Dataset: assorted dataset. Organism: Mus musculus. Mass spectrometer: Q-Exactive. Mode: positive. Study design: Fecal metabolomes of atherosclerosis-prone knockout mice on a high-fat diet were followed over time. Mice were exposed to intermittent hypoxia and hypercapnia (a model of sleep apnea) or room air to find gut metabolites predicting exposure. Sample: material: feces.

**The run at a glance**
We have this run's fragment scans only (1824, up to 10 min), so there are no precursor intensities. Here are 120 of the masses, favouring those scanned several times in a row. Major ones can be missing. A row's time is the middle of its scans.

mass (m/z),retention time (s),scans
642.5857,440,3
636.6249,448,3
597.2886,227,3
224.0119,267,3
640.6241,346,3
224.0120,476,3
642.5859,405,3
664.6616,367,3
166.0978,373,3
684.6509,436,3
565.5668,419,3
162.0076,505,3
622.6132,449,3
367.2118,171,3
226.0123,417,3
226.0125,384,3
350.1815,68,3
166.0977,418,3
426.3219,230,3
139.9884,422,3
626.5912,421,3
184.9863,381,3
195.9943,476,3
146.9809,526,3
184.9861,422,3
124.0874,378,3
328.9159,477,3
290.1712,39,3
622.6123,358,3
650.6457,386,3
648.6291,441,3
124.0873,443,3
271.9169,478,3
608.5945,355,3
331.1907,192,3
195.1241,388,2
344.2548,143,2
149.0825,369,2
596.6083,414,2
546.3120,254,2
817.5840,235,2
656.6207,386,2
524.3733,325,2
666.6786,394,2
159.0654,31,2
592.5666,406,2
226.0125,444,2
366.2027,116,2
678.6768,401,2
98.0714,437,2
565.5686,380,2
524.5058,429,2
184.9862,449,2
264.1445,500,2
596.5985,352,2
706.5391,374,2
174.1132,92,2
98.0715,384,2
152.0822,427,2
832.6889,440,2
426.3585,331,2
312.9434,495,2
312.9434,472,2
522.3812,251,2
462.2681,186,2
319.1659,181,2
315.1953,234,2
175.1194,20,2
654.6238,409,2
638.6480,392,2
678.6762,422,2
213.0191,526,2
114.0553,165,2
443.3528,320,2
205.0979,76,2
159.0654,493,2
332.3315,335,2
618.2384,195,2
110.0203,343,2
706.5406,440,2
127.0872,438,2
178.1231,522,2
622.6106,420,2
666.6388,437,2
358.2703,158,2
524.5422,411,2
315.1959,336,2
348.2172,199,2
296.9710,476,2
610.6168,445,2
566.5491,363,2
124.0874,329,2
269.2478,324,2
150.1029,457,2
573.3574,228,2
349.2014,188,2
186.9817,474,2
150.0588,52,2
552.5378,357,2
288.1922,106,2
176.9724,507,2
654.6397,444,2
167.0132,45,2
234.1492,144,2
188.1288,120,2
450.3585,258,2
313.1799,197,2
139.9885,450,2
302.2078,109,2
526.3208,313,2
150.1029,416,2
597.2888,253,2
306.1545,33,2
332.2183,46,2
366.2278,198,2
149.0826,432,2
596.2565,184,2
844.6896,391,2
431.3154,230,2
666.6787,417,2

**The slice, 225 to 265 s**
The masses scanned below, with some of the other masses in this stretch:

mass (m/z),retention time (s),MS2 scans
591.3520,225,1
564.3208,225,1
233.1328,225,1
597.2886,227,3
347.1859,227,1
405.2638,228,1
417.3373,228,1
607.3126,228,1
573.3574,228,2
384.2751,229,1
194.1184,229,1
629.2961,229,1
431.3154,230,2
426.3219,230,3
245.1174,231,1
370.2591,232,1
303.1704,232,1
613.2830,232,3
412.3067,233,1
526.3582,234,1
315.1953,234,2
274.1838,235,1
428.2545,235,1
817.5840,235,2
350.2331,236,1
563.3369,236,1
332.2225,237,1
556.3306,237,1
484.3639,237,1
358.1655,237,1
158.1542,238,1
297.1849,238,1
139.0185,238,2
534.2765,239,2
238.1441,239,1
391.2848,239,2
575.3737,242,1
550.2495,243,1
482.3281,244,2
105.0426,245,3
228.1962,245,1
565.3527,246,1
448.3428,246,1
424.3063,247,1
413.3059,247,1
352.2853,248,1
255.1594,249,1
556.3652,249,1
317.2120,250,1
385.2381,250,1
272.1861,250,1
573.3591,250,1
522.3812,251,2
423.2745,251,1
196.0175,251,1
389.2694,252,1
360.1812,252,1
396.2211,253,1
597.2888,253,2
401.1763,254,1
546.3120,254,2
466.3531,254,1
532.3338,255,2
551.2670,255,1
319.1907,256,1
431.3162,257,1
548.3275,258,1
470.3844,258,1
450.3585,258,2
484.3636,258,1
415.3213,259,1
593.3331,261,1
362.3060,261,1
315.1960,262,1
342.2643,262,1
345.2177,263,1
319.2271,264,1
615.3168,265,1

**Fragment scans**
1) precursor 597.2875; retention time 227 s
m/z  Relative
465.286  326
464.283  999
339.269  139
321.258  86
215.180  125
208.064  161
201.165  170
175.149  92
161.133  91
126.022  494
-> [M+NH4]+ of C26H45NO9S2: Taurochenodeoxycholic acid 3-sulfate, CC(CCC(=O)NCCS(=O)(=O)O)C1CCC2C3C(O)CC4CC(OS(=O)(=O)O)CCC4(C)C3CCC12C, or an isomer much like it. Confidence 0.91.
Peaks:
  339.269 C24H35O+
  215.180 C16H23+
  208.064 C7H14NO4S+
  201.165 C15H21+
  175.149 C13H19+
  161.133 C12H17+
  126.022 C2H8NO3S+
Ranked candidates for C26H45NO9S2 [M+NH4]+:
  Taurochenodeoxycholic acid 3-sulfate, CC(CCC(=O)NCCS(=O)(=O)O)C1CCC2C3C(O)CC4CC(OS(=O)(=O)O)CCC4(C)C3CCC12C: 38%
  Taurochenodeoxycholic acid 7-sulfate, CC(CCC(=O)NCCS(=O)(=O)O)C1CCC2C3C(OS(=O)(=O)O)CC4CC(O)CCC4(C)C3CCC12C: 12%
  taurodeoxycholic acid 3-sulfate, CC(CCC(=O)NCCS(=O)(=O)O)C1CCC2C3CCC4CC(OS(=O)(=O)O)CCC4(C)C3CC(O)C12C: 9%
  other: 41%

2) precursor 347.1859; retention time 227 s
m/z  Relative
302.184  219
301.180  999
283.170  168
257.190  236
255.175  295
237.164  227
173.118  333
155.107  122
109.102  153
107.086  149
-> C20H27O5+; most likely C20H26O5 as [M+H]+. No structure assigned. Confidence 0.94.
Peaks:
  301.180 C19H25O3+ loss of CH2O2
  283.170 C19H23O2+ loss of CH2O2 + H2O
  257.190 C18H25O+ loss of C2H2O4
  255.175 C18H23O+ loss of C2H4O4
  237.164 C18H21+ loss of C2H6O5
  173.118 C9H17O3+ loss of C11H10O2
  155.107 C9H15O2+ loss of C11H12O3
  109.102 C8H13+
  107.086 C8H11+

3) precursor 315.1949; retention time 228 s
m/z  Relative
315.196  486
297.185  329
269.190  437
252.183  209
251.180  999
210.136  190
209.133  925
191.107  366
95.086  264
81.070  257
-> Composition C20H27O3+; not identified further. Confidence 1.00.
Peaks:
  315.196 precursor
  297.185 C20H25O2+ loss of H2O
  269.190 C19H25O+ loss of CH2O2
  251.180 C19H23+ loss of CH2O2 + H2O
  209.133 C16H17+ loss of C4H10O3
  191.107 C12H15O2+ loss of C8H12O
  95.086 C7H11+
  81.070 C6H9+

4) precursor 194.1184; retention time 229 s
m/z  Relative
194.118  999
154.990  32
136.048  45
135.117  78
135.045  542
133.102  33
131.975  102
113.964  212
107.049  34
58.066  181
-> Composition C11H16NO2+; not identified further. Confidence 1.00.
Peaks:
  194.118 precursor
  135.117 C10H15+ loss of CHNO2
  135.045 C8H7O2+ loss of C3H9N
  133.102 C10H13+ loss of CH3NO2
  107.049 C7H7O+ loss of C4H9NO
  58.066 C3H8N+ loss of C8H8O2

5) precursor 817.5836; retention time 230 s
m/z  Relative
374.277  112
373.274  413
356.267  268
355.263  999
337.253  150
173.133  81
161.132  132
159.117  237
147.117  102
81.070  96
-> Composition C48H81O10+; not identified further. Confidence 1.00. Likely class: Steroids and steroid derivatives.
Peaks:
  373.274 C24H37O3+
  355.263 C24H35O2+
  337.253 C24H33O+
  173.133 C13H17+
  161.132 C12H17+
  159.117 C12H15+
  147.117 C11H15+
  81.070 C6H9+

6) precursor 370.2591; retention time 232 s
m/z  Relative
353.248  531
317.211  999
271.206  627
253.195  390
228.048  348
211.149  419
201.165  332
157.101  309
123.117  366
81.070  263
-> C20H36NO5+; most likely C20H32O5 as [M+NH4]+. No structure assigned. Confidence 0.95.
Peaks:
  317.211 C20H29O3+ loss of 2 H2O + NH3
  271.206 C19H27O+
  253.195 C19H25+
  201.165 C15H21+
  157.101 C12H13+
  123.117 C9H15+
  81.070 C6H9+

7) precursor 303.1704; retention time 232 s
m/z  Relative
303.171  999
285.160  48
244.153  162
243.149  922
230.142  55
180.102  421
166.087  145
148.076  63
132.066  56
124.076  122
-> Composition C17H23N2O3+; not identified further. Confidence 0.99. Likely class: Tetrapyrroles and derivatives.
Peaks:
  303.171 precursor
  285.160 C17H21N2O2+ loss of H2O
  243.149 C15H19N2O+ loss of C2H4O2
  180.102 C10H14NO2+ loss of C7H9NO
  166.087 C9H12NO2+ loss of C8H11NO
  148.076 C9H10NO+ loss of C8H13NO2
  132.066 C5H10NO3+ loss of C12H13N
  124.076 C7H10NO+ loss of C10H13NO2

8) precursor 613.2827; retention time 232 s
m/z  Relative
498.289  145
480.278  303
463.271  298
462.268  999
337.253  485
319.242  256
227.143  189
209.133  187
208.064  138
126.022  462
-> Tentatively 3-Sulfocholyltaurine, CC(CCC(=O)NCCS(=O)(=O)O)C1CCC2C3C(O)CC4CC(OS(=O)(=O)O)CCC4(C)C3CC(O)C12C or a related isomer (C26H45NO10S2, [M+NH4]+). Confidence 0.52.
Peaks:
  227.143 C16H19O+
  208.064 C7H14NO4S+
  126.022 C2H8NO3S+
Ranked candidates for C26H45NO10S2 [M+NH4]+:
  3-Sulfocholyltaurine, CC(CCC(=O)NCCS(=O)(=O)O)C1CCC2C3C(O)CC4CC(OS(=O)(=O)O)CCC4(C)C3CC(O)C12C: 28%
  CC(CCC(=O)NCCS(=O)(=O)O)C1CCC2C3C(OS(=O)(=O)O)CC4CC(O)CCC4(C)C3CC(O)C12C: 14%
  CC(CCC(=O)NCCS(=O)(=O)O)C1CCC2C3C(O)CC4CC(O)CCC4(C)C3CC(OS(=O)(=O)O)C12C (in silico): 3%
  other: 55%

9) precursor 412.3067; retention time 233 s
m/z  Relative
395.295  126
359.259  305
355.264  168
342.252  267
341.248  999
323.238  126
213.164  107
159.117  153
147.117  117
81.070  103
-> [M+NH4]+ of C23H38O5; best candidate, uncertain: Norcholic acid, CC(CC(=O)O)C1CCC2C3C(O)CC4CC(O)CCC4(C)C3CC(O)C12C. Confidence 0.51.
Peaks:
  359.259 C23H35O3+ loss of 2 H2O + NH3
  341.248 C23H33O2+
  323.238 C23H31O+
  213.164 C16H21+
  159.117 C12H15+
  147.117 C11H15+
  81.070 C6H9+
Ranked candidates for C23H38O5 [M+NH4]+:
  Norcholic acid, CC(CC(=O)O)C1CCC2C3C(O)CC4CC(O)CCC4(C)C3CC(O)C12C: 51%
  CC(CCC(=O)O)C1CCC2C1C(O)CC1C2C(O)CC2CC(O)CCC21C: 8%
  CC(CCC(=O)O)C1CCC2C3C(O)CC4CC(O)CCC4C3CC(O)C12C: 5%
  Noravicholic acid, CC(CC(=O)O)C1C(O)CC2C3C(O)CC4CC(O)CCC4(C)C3CCC21C: 4%
  CC(CCC(=O)O)C1C(O)CC2C1CCC1C2C(O)CC2CC(O)CCC21C: 4%
  other: 28%

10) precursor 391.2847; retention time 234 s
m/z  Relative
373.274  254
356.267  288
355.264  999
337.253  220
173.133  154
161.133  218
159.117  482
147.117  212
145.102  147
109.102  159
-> C24H39O4+; most likely C24H38O4 as [M+H]+. No structure assigned. Confidence 0.81. Likely class: Steroids and steroid derivatives.
Peaks:
  373.274 C24H37O3+ loss of H2O
  355.264 C24H35O2+ loss of 2 H2O
  337.253 C24H33O+ loss of 3 H2O
  173.133 C13H17+
  161.133 C12H17+
  159.117 C12H15+
  147.117 C11H15+
  145.102 C11H13+
  109.102 C8H13+
Ranked candidates for C24H38O4 [M+H]+:
  CC(CCC(=O)O)C1CCC2C3CC(=O)C4CC(O)CCC4(C)C3CCC12C: 9%
  3beta,7beta-Dihydroxychol-5-en-24-oic Acid, CC(CCC(=O)O)C1CCC2C3C(O)C=C4CC(O)CCC4(C)C3CCC12C: 5%
  other: 86%

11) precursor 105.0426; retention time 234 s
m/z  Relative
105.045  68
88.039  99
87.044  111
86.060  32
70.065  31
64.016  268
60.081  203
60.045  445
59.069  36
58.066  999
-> Composition C4H6N2Na+; not identified further. This ion alone may not settle the call.

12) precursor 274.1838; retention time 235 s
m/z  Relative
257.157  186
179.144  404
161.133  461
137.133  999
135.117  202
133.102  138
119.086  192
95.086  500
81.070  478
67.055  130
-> Composition C14H28NO2S+; not identified further. Confidence 0.96.
Peaks:
  257.157 C14H25O2S+ loss of NH3
  179.144 C12H19O+
  161.133 C12H17+
  137.133 C10H17+ loss of C4H11NO2S
  135.117 C10H15+
  133.102 C10H13+
  119.086 C9H11+
  95.086 C7H11+ loss of C7H17NO2S
  81.070 C6H9+ loss of C8H19NO2S
  67.055 C5H7+

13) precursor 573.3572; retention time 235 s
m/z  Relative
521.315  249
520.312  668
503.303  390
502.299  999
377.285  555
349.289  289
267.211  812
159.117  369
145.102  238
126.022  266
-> C29H53N2O7S+; most likely C29H49NO7S as [M+NH4]+. No structure assigned. Confidence 0.97. Likely class: Steroids and steroid derivatives.
Peaks:
  520.312 C29H46NO5S+ loss of 2 H2O + NH3
  502.299 C29H44NO4S+
  267.211 C20H27+
  159.117 C12H15+
  145.102 C11H13+
  126.022 C2H8NO3S+

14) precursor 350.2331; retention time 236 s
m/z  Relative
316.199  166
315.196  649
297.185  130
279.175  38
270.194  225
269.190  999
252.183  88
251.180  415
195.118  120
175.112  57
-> Tentatively CC(C)(O)c1ccc2c(c1)C(O)CC1C(C)(C(=O)O)CCCC21C or a related isomer (C20H28O4, [M+NH4]+). Confidence 0.65.
Peaks:
  315.196 C20H27O3+ loss of H2O + NH3
  297.185 C20H25O2+ loss of 2 H2O + NH3
  269.190 C19H25O+
  251.180 C19H23+
  175.112 C12H15O+ loss of C8H17NO3
Ranked candidates for C20H28O4 [M+NH4]+:
  CC(C)(O)c1ccc2c(c1)C(O)CC1C(C)(C(=O)O)CCCC21C: 28%
  CC(CO)c1ccc2c(c1)C(O)CC1C(C)(C(=O)O)CCCC21C: 12%
  1beta,7beta-Dihydroxydehydroabietic acid, CC(C)c1ccc2c(c1)C(O)CC1C(C)(C(=O)O)CCC(O)C21C: 5%
  CC(C)(O)c1ccc2c(c1)CCC1C(C)(C(=O)O)CCC(O)C21C: 3%
  CC(O)(CO)c1ccc2c(c1)CCC1C(C)(C(=O)O)CCCC21C: 3%
  other: 49%

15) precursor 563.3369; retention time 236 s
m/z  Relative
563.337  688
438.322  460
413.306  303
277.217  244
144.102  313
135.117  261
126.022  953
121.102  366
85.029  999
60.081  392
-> C27H51N2O8S+; most likely C27H50N2O8S as [M+H]+. No structure assigned. Confidence 0.95.
Peaks:
  563.337 precursor
  438.322 C25H44NO5+ loss of C2H7NO3S
  277.217 C18H29O2+
  144.102 C7H14NO2+
  135.117 C10H15+
  126.022 C2H8NO3S+
  121.102 C9H13+
  85.029 C4H5O2+
  60.081 C3H10N+
Ranked candidates for C27H50N2O8S [M+H]+:
  C[N+](C)(C)CC(CC(=O)[O-])OC(=O)CCCCCCCC=CCCCCCCCC(=O)NCCS(=O)(=O)O (in silico): 19%
  other: 81%

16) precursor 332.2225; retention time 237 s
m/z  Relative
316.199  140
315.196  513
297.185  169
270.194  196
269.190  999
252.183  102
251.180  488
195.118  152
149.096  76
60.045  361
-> Composition C20H30NO3+; not identified further. Confidence 1.00.
Peaks:
  315.196 C20H27O3+ loss of NH3
  297.185 C20H25O2+ loss of H2O + NH3
  269.190 C19H25O+ loss of CH5NO2
  251.180 C19H23+
  149.096 C10H13O+ loss of C10H17NO2

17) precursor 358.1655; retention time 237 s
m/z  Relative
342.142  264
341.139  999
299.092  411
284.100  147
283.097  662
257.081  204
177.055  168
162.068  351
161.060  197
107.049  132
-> C20H24NO5+; most likely C20H20O5 as [M+NH4]+. No structure assigned. Confidence 0.99.
Peaks:
  341.139 C20H21O5+ loss of NH3
  299.092 C17H15O5+ loss of C3H9N
  283.097 C17H15O4+ loss of C3H9NO
  257.081 C15H13O4+ loss of C5H11NO
  177.055 C10H9O3+ loss of C10H15NO2
  162.068 C10H10O2+•
  161.060 C10H9O2+ loss of C10H15NO3
  107.049 C7H7O+

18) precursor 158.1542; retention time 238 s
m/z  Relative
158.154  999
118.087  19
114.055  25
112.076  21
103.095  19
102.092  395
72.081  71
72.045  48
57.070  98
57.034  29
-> C9H20NO+; most likely C9H19NO as [M+H]+. No structure assigned. Confidence 0.93.
Peaks:
  158.154 precursor
  102.092 C5H12NO+ loss of C4H8
  72.081 C4H10N+ loss of C5H10O
  72.045 C3H6NO+ loss of C6H14
  57.070 C4H9+ loss of C5H11NO
  57.034 C3H5O+ loss of C6H15N

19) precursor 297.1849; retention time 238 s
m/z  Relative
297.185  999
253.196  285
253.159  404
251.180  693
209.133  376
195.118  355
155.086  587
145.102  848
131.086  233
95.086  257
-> Composition C20H25O2+; not identified further. Confidence 1.00. Likely class: Prenol lipids.
Peaks:
  297.185 precursor
  253.196 C19H25+ loss of CO2
  253.159 C18H21O+ loss of C2H4O
  251.180 C19H23+ loss of CH2O2
  209.133 C16H17+ loss of C4H8O2
  195.118 C15H15+ loss of C5H10O2
  155.086 C12H11+ loss of C8H14O2
  145.102 C11H13+ loss of C9H12O2
  131.086 C10H11+ loss of C10H14O2
  95.086 C7H11+

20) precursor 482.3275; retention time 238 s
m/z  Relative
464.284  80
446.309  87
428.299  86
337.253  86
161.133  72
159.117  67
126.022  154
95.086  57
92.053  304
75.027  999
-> [M+H]+ of C27H47NO4S; best candidate, uncertain: CSCCNC(=O)CCC(C)C1CCC2C3C(O)C(O)C4CC(O)CCC4(C)C3CCC12C. Confidence 0.55. Likely class: Steroids and steroid derivatives.
Peaks:
  446.309 C27H44NO2S+ loss of 2 H2O
  428.299 C27H42NOS+ loss of 3 H2O
  337.253 C24H33O+
  161.133 C12H17+
  159.117 C12H15+
  126.022 C2H8NO3S+
  95.086 C7H11+
  92.053 C3H10NS+
  75.027 C3H7S+
Ranked candidates for C27H47NO4S [M+H]+:
  CSCCNC(=O)CCC(C)C1CCC2C3C(O)C(O)C4CC(O)CCC4(C)C3CCC12C: 55%
  CSCCNC(=O)CCC(C)C1CCC2C3C(O)CC4CC(O)CCC4(C)C3CC(O)C12C: 17%
  other: 28%

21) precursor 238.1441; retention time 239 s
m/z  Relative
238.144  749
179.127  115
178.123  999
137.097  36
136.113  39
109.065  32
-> C13H20NO3+; most likely C13H19NO3 as [M+H]+. No structure assigned. Confidence 0.85.
Peaks:
  238.144 precursor
  178.123 C11H16NO+ loss of C2H4O2

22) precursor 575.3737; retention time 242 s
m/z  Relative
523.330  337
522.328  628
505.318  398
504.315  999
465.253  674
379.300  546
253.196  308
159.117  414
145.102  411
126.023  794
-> Tentatively CC(CCCC(C)C1CCC2C3C(O)CC4CC(O)CCC4(C)C3CC(O)C12C)C(=O)NCCS(=O)(=O)O or a related isomer (C29H51NO7S, [M+NH4]+). Confidence 0.52.
Peaks:
  522.328 C29H48NO5S+ loss of 2 H2O + NH3
  504.315 C29H46NO4S+
  253.196 C19H25+
  159.117 C12H15+
  145.102 C11H13+
  126.023 C2H8NO3S+
Ranked candidates for C29H51NO7S [M+NH4]+:
  CC(CCCC(C)C1CCC2C3C(O)CC4CC(O)CCC4(C)C3CC(O)C12C)C(=O)NCCS(=O)(=O)O: 18%
  CC(CCCC(C)C1CCC2C3C(O)CC4CC(O)CC(O)C4(C)C3CCC12C)C(=O)NCCS(=O)(=O)O: 6%
  other: 76%

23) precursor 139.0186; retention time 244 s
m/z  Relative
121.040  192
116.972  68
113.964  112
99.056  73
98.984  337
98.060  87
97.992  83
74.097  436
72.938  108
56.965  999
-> Unassigned.

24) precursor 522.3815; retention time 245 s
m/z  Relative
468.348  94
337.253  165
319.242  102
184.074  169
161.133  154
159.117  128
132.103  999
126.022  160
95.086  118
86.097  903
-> C30H52NO6+; most likely C30H51NO6 as [M+H]+. No structure assigned. Confidence 0.96. Likely class: Steroids and steroid derivatives.
Peaks:
  468.348 C30H46NO3+ loss of 3 H2O
  161.133 C12H17+
  159.117 C12H15+
  132.103 C6H14NO2+
  95.086 C7H11+
  86.097 C5H12N+
Ranked candidates for C30H51NO6 [M+H]+:
  CC(C)CC(NC(=O)CCC(C)C1CCC2C3C(O)C(O)C4CC(O)CCC4(C)C3CCC12C)C(=O)O (in silico): 20%
  Ile/Leu-gMCA, CCC(C)C(NC(=O)CCC(C)C1CCC2C3C(O)C(O)C4CC(O)CCC4(C)C3CCC12C)C(=O)O (in silico): 3%
  other: 77%

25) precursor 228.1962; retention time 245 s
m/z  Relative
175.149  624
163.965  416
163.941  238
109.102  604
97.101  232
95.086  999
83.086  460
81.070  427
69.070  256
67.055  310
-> Composition C13H26NO2+; not identified further. Confidence 1.00.
Peaks:
  175.149 C13H19+ loss of 2 H2O + NH3
  109.102 C8H13+ loss of C5H13NO2
  97.101 C7H13+ loss of C6H13NO2
  95.086 C7H11+ loss of C6H15NO2
  83.086 C6H11+ loss of C7H15NO2
  81.070 C6H9+ loss of C7H17NO2
  69.070 C5H9+ loss of C8H17NO2
  67.055 C5H7+ loss of C8H19NO2

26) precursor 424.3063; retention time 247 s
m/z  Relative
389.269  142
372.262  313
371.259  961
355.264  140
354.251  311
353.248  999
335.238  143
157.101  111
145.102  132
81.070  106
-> [M+NH4]+ of C24H38O5; probably 3-Dehydrocholic acid, CC(CCC(=O)O)C1CCC2C3C(O)CC4CC(=O)CCC4(C)C3CC(O)C12C or a near isomer. Confidence 0.85. Likely class: Steroids and steroid derivatives.
Peaks:
  389.269 C24H37O4+ loss of H2O + NH3
  371.259 C24H35O3+ loss of 2 H2O + NH3
  353.248 C24H33O2+
  335.238 C24H31O+
  157.101 C12H13+
  145.102 C11H13+
  81.070 C6H9+
Ranked candidates for C24H38O5 [M+NH4]+:
  3-Dehydrocholic acid, CC(CCC(=O)O)C1CCC2C3C(O)CC4CC(=O)CCC4(C)C3CC(O)C12C: 38%
  other: 62%

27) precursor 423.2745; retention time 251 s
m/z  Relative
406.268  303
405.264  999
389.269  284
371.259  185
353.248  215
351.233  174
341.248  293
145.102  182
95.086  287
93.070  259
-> C24H39O6+; most likely C24H38O6 as [M+H]+. No structure assigned. Confidence 0.95.
Peaks:
  405.264 C24H37O5+ loss of H2O
  351.233 C24H31O2+
  341.248 C23H33O2+
  145.102 C11H13+
  95.086 C7H11+
  93.070 C7H9+

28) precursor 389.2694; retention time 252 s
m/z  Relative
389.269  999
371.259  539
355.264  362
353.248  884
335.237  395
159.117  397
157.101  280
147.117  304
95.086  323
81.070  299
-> Comes out with scan 26, and the two masses fit one molecule, C24H38O5, as [M+NH4]+ there and [M+H-H2O]+ here. The ion is then C24H37O4+.
Peaks:
  389.269 precursor
  371.259 C24H35O3+ loss of H2O
  353.248 C24H33O2+ loss of 2 H2O
  335.237 C24H31O+ loss of 3 H2O
  159.117 C12H15+
  157.101 C12H13+
  147.117 C11H15+
  95.086 C7H11+
  81.070 C6H9+

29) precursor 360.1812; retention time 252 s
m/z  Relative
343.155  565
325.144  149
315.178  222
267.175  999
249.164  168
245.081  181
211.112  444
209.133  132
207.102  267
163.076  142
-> Tentative composition C20H26NO5+. Confidence 0.80.
Peaks:
  343.155 C20H23O5+ loss of NH3
  325.144 C20H21O4+ loss of H2O + NH3
  267.175 C19H23O+ loss of CH3NO4
  249.164 C19H21+ loss of CH5NO5
  245.081 C14H13O4+ loss of C6H13NO
  211.112 C15H15O+ loss of C5H11NO4
  209.133 C16H17+ loss of C4H9NO5
  207.102 C12H15O3+ loss of C8H11NO2
  163.076 C10H11O2+ loss of C10H15NO3

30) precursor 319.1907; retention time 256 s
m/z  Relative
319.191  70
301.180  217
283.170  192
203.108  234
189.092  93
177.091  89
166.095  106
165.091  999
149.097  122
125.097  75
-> Composition C19H27O4+; not identified further. Confidence 1.00.
Peaks:
  319.191 precursor
  301.180 C19H25O3+ loss of H2O
  283.170 C19H23O2+ loss of 2 H2O
  203.108 C13H15O2+ loss of C6H12O2
  189.092 C12H13O2+ loss of C7H14O2
  177.091 C11H13O2+ loss of C8H14O2
  165.091 C10H13O2+ loss of C9H14O2
  149.097 C10H13O+ loss of C9H14O3
  125.097 C8H13O+ loss of C11H14O3

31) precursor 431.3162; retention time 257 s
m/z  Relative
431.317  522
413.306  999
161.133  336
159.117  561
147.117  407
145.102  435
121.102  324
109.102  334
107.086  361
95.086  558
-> Composition C27H43O4+; not identified further. Confidence 1.00.
Peaks:
  431.317 precursor
  413.306 C27H41O3+ loss of H2O
  161.133 C12H17+
  159.117 C12H15+
  147.117 C11H15+
  145.102 C11H13+
  121.102 C9H13+
  109.102 C8H13+
  107.086 C8H11+
  95.086 C7H11+

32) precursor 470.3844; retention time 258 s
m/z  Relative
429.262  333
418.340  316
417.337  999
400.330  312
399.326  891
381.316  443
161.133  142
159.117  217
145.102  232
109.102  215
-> C27H52NO5+; most likely C27H48O5 as [M+NH4]+. No structure assigned. Confidence 0.99. Likely class: Steroids and steroid derivatives.
Peaks:
  417.337 C27H45O3+ loss of 2 H2O + NH3
  399.326 C27H43O2+
  381.316 C27H41O+
  161.133 C12H17+
  159.117 C12H15+
  145.102 C11H13+
  109.102 C8H13+
Ranked candidates for C27H48O5 [M+NH4]+:
  5beta-Bufol, CC(CCCC(C)(O)CO)C1CCC2C3C(O)CC4CC(O)CCC4(C)C3CC(O)C12C: 7%
  5b-Cholestane-3a,7a,12a,23R,25-pentol, CC(CC(O)CC(C)(C)O)C1CCC2C3C(O)CC4CC(O)CCC4(C)C3CC(O)C12C: 5%
  Latimerol, CC(CCCC(CO)CO)C1CCC2C3C(O)CC4CC(O)CCC4(C)C3CC(O)C12C: 4%
  5b-Cholestane-3a,7a,12a,24,25-pentol, CC(CCC(O)C(C)(C)O)C1CCC2C3C(O)CC4CC(O)CCC4(C)C3CC(O)C12C: 3%
  other: 81%

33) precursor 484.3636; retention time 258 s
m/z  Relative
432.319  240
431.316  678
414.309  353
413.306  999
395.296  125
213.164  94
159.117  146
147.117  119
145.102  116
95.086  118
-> C27H50NO6+; most likely C27H46O6 as [M+NH4]+. No structure assigned. Confidence 0.96. Likely class: Steroids and steroid derivatives.
Peaks:
  431.316 C27H43O4+ loss of 2 H2O + NH3
  413.306 C27H41O3+
  395.296 C27H39O2+
  213.164 C16H21+
  159.117 C12H15+
  147.117 C11H15+
  145.102 C11H13+
  95.086 C7H11+
Ranked candidates for C27H46O6 [M+NH4]+:
  CC(CCC(O)C(C)C(=O)O)C1CCC2C3C(O)CC4CC(O)CCC4(C)C3CC(O)C12C: 13%
  CC(CCCC(C)(O)C(=O)O)C1CCC2C3C(O)CC4CC(O)CCC4(C)C3CC(O)C12C: 11%
  CC(CCC(O)C(C)C(=O)O)C1C(O)CC2C3C(O)CC4CC(O)CCC4(C)C3CCC21C: 3%
  other: 73%

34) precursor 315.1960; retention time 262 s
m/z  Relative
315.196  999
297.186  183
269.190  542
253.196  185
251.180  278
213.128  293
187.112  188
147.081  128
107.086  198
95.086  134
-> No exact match. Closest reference: 7-hydroxy-1,4a-dimethyl-9-oxo-7-propan-2-yl-2,3,4,4b,5,6,10,10a-octahydrophenanthrene-1-carboxylic acid, CC(C)C1(O)C=C2C(=O)CC3C(C)(C(=O)O)CCCC3(C)C2CC1 ([M+H-H2O]+ 317.2111), shifted by -2.0157 (-H2). 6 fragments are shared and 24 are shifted. Ion formula C20H27O3+. Treat the relationship as a lead only.
Peaks:
  315.196 precursor
  297.186 C20H25O2+ loss of H2O
  269.190 C19H25O+ loss of CH2O2
  253.196 C19H25+ loss of CH2O3
  251.180 C19H23+ loss of CH2O2 + H2O
  213.128 C15H17O+ loss of C5H10O2
  187.112 C13H15O+ loss of C7H12O2
  147.081 C10H11O+ loss of C10H16O2
  107.086 C8H11+
  95.086 C7H11+

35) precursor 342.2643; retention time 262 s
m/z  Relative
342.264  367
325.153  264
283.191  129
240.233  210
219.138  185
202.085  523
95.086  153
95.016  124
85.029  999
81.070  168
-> Lipid: CAR 12:1 (C19H35NO4, [M+H]+).
Peaks:
  342.264 precursor
  283.191 C16H27O4+ loss of C3H9N
  240.233 C15H30NO+ loss of C4H6O3
  95.086 C7H11+
  85.029 C4H5O2+
  81.070 C6H9+

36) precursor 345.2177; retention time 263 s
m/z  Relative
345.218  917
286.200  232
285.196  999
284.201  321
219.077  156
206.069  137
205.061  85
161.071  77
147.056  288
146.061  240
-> C20H29N2O3+; most likely C20H28N2O3 as [M+H]+. No structure assigned. Confidence 0.86.
Peaks:
  345.218 precursor
  285.196 C18H25N2O+ loss of C2H4O2
  284.201 C19H26NO+ loss of CH3NO2
  219.077 C11H11N2O3+ loss of C9H18
  206.069 C10H10N2O3+•
  205.061 C10H9N2O3+ loss of C10H20
  161.071 C9H9N2O+ loss of C11H20O2
  147.056 C8H7N2O+ loss of C12H22O2
  146.061 C9H8NO+ loss of C11H21NO2

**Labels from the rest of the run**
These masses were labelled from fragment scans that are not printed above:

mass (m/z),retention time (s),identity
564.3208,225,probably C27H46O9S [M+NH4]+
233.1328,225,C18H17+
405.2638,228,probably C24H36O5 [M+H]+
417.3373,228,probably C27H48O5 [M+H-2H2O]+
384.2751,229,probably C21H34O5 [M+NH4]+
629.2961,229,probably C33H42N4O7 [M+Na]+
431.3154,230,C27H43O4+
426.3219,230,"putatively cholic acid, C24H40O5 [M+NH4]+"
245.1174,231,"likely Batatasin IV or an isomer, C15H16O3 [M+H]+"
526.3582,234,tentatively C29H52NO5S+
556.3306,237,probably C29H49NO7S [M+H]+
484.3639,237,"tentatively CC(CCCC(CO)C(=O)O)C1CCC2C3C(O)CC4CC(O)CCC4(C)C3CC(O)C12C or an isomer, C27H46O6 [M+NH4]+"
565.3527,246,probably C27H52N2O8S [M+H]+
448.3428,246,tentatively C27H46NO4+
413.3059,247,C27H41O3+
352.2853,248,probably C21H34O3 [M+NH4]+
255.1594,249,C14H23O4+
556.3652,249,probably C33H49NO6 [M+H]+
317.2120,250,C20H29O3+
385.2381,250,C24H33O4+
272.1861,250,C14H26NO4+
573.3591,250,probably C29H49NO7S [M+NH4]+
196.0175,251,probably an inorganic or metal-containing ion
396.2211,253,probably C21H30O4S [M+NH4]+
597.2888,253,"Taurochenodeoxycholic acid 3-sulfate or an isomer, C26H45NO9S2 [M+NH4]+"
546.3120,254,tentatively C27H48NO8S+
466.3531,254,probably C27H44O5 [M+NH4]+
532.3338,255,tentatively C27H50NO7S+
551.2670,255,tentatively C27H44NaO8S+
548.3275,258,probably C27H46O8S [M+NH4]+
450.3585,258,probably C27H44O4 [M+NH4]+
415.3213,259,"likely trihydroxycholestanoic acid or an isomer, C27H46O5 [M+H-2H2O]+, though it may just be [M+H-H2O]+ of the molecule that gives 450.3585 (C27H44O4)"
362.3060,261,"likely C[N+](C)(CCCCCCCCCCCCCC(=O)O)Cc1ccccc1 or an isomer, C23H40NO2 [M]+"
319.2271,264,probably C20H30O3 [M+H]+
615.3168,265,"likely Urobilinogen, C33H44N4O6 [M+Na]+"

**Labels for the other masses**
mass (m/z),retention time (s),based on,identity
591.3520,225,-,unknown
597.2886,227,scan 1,"Taurochenodeoxycholic acid 3-sulfate or an isomer, C26H45NO9S2 [M+NH4]+"
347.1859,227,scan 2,probably C20H26O5 [M+H]+
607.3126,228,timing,probably [M+H]+ of the molecule that gives 629.2961 (C33H42N4O7)
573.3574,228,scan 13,probably C29H49NO7S [M+NH4]+
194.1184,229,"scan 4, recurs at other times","C11H16NO2+ (perhaps background, or a peak's tail)"
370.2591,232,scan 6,probably C20H32O5 [M+NH4]+
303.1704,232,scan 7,C17H23N2O3+
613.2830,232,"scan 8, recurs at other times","tentatively 3-Sulfocholyltaurine or an isomer, C26H45NO10S2 [M+NH4]+ (perhaps background, or a peak's tail)"
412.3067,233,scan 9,"tentatively Norcholic acid, C23H38O5 [M+NH4]+"
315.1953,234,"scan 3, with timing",probably [M+H-H2O]+ of the molecule that gives 350.2331 (C20H28O4)
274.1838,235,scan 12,C14H28NO2S+
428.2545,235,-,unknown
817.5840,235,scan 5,C48H81O10+
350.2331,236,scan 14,"tentatively CC(C)(O)c1ccc2c(c1)C(O)CC1C(C)(C(=O)O)CCCC21C or an isomer, C20H28O4 [M+NH4]+"
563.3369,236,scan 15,probably C27H50N2O8S [M+H]+
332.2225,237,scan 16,C20H30NO3+
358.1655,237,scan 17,probably C20H20O5 [M+NH4]+
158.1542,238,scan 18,probably C9H19NO [M+H]+
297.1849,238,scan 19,C20H25O2+
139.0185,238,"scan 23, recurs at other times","unknown (perhaps background, or a peak's tail)"
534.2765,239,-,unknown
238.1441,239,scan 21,probably C13H19NO3 [M+H]+
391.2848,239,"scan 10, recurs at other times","probably C24H38O4 [M+H]+ (perhaps background, or a peak's tail)"
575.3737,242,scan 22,"tentatively CC(CCCC(C)C1CCC2C3C(O)CC4CC(O)CCC4(C)C3CC(O)C12C)C(=O)NCCS(=O)(=O)O or an isomer, C29H51NO7S [M+NH4]+"
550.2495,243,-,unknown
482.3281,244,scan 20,"tentatively CSCCNC(=O)CCC(C)C1CCC2C3C(O)C(O)C4CC(O)CCC4(C)C3CCC12C, C27H47NO4S [M+H]+"
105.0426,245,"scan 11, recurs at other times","probably C4H6N2Na+ (perhaps background, or a peak's tail)"
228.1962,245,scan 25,C13H26NO2+
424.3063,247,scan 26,"likely 3-Dehydrocholic acid or an isomer, C24H38O5 [M+NH4]+"
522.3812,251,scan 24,probably C30H51NO6 [M+H]+
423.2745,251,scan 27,probably C24H38O6 [M+H]+
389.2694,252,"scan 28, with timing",probably [M+H-H2O]+ of the molecule that gives 424.3063 (likely 3-Dehydrocholic acid or an isomer)
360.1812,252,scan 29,tentatively C20H26NO5+
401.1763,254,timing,probably [M+Na]+ of the molecule that gives 396.2211 (C21H30O4S)
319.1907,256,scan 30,C19H27O4+
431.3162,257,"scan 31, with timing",probably [M+H-2H2O]+ of the molecule that gives 484.3636 (C27H46O6)
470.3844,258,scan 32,probably C27H48O5 [M+NH4]+
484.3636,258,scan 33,probably C27H46O6 [M+NH4]+
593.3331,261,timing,probably [M+H]+ of the molecule that gives 615.3168 (likely Urobilinogen)
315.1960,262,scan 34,C20H27O3+
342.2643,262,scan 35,"CAR 12:1, C19H35NO4 [M+H]+"
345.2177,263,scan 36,probably C20H28N2O3 [M+H]+

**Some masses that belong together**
- At 229 s, 2 masses probably come from one molecule, C33H42N4O7: 629.2961 [M+Na]+ and 607.3126 [M+H]+.
- At 236 s, 2 masses probably come from one molecule, tentatively CC(C)(O)c1ccc2c(c1)C(O)CC1C(C)(C(=O)O)CCCC21C or an isomer (C20H28O4): 350.2331 [M+NH4]+ and 315.1953 [M+H-H2O]+.
- At 247 s, 2 masses probably come from one molecule, likely 3-Dehydrocholic acid or an isomer (C24H38O5): 424.3063 [M+NH4]+ and 389.2694 [M+H-H2O]+.
- At 253 s, 2 masses probably come from one molecule, C21H30O4S: 396.2211 [M+NH4]+ and 401.1763 [M+Na]+.
- At 258 s, 2 masses probably come from one molecule, C27H46O6: 484.3636 [M+NH4]+ and 431.3162 [M+H-2H2O]+.
- At 265 s, 2 masses probably come from one molecule, likely Urobilinogen (C33H44N4O6): 615.3168 [M+Na]+ and 593.3331 [M+H]+.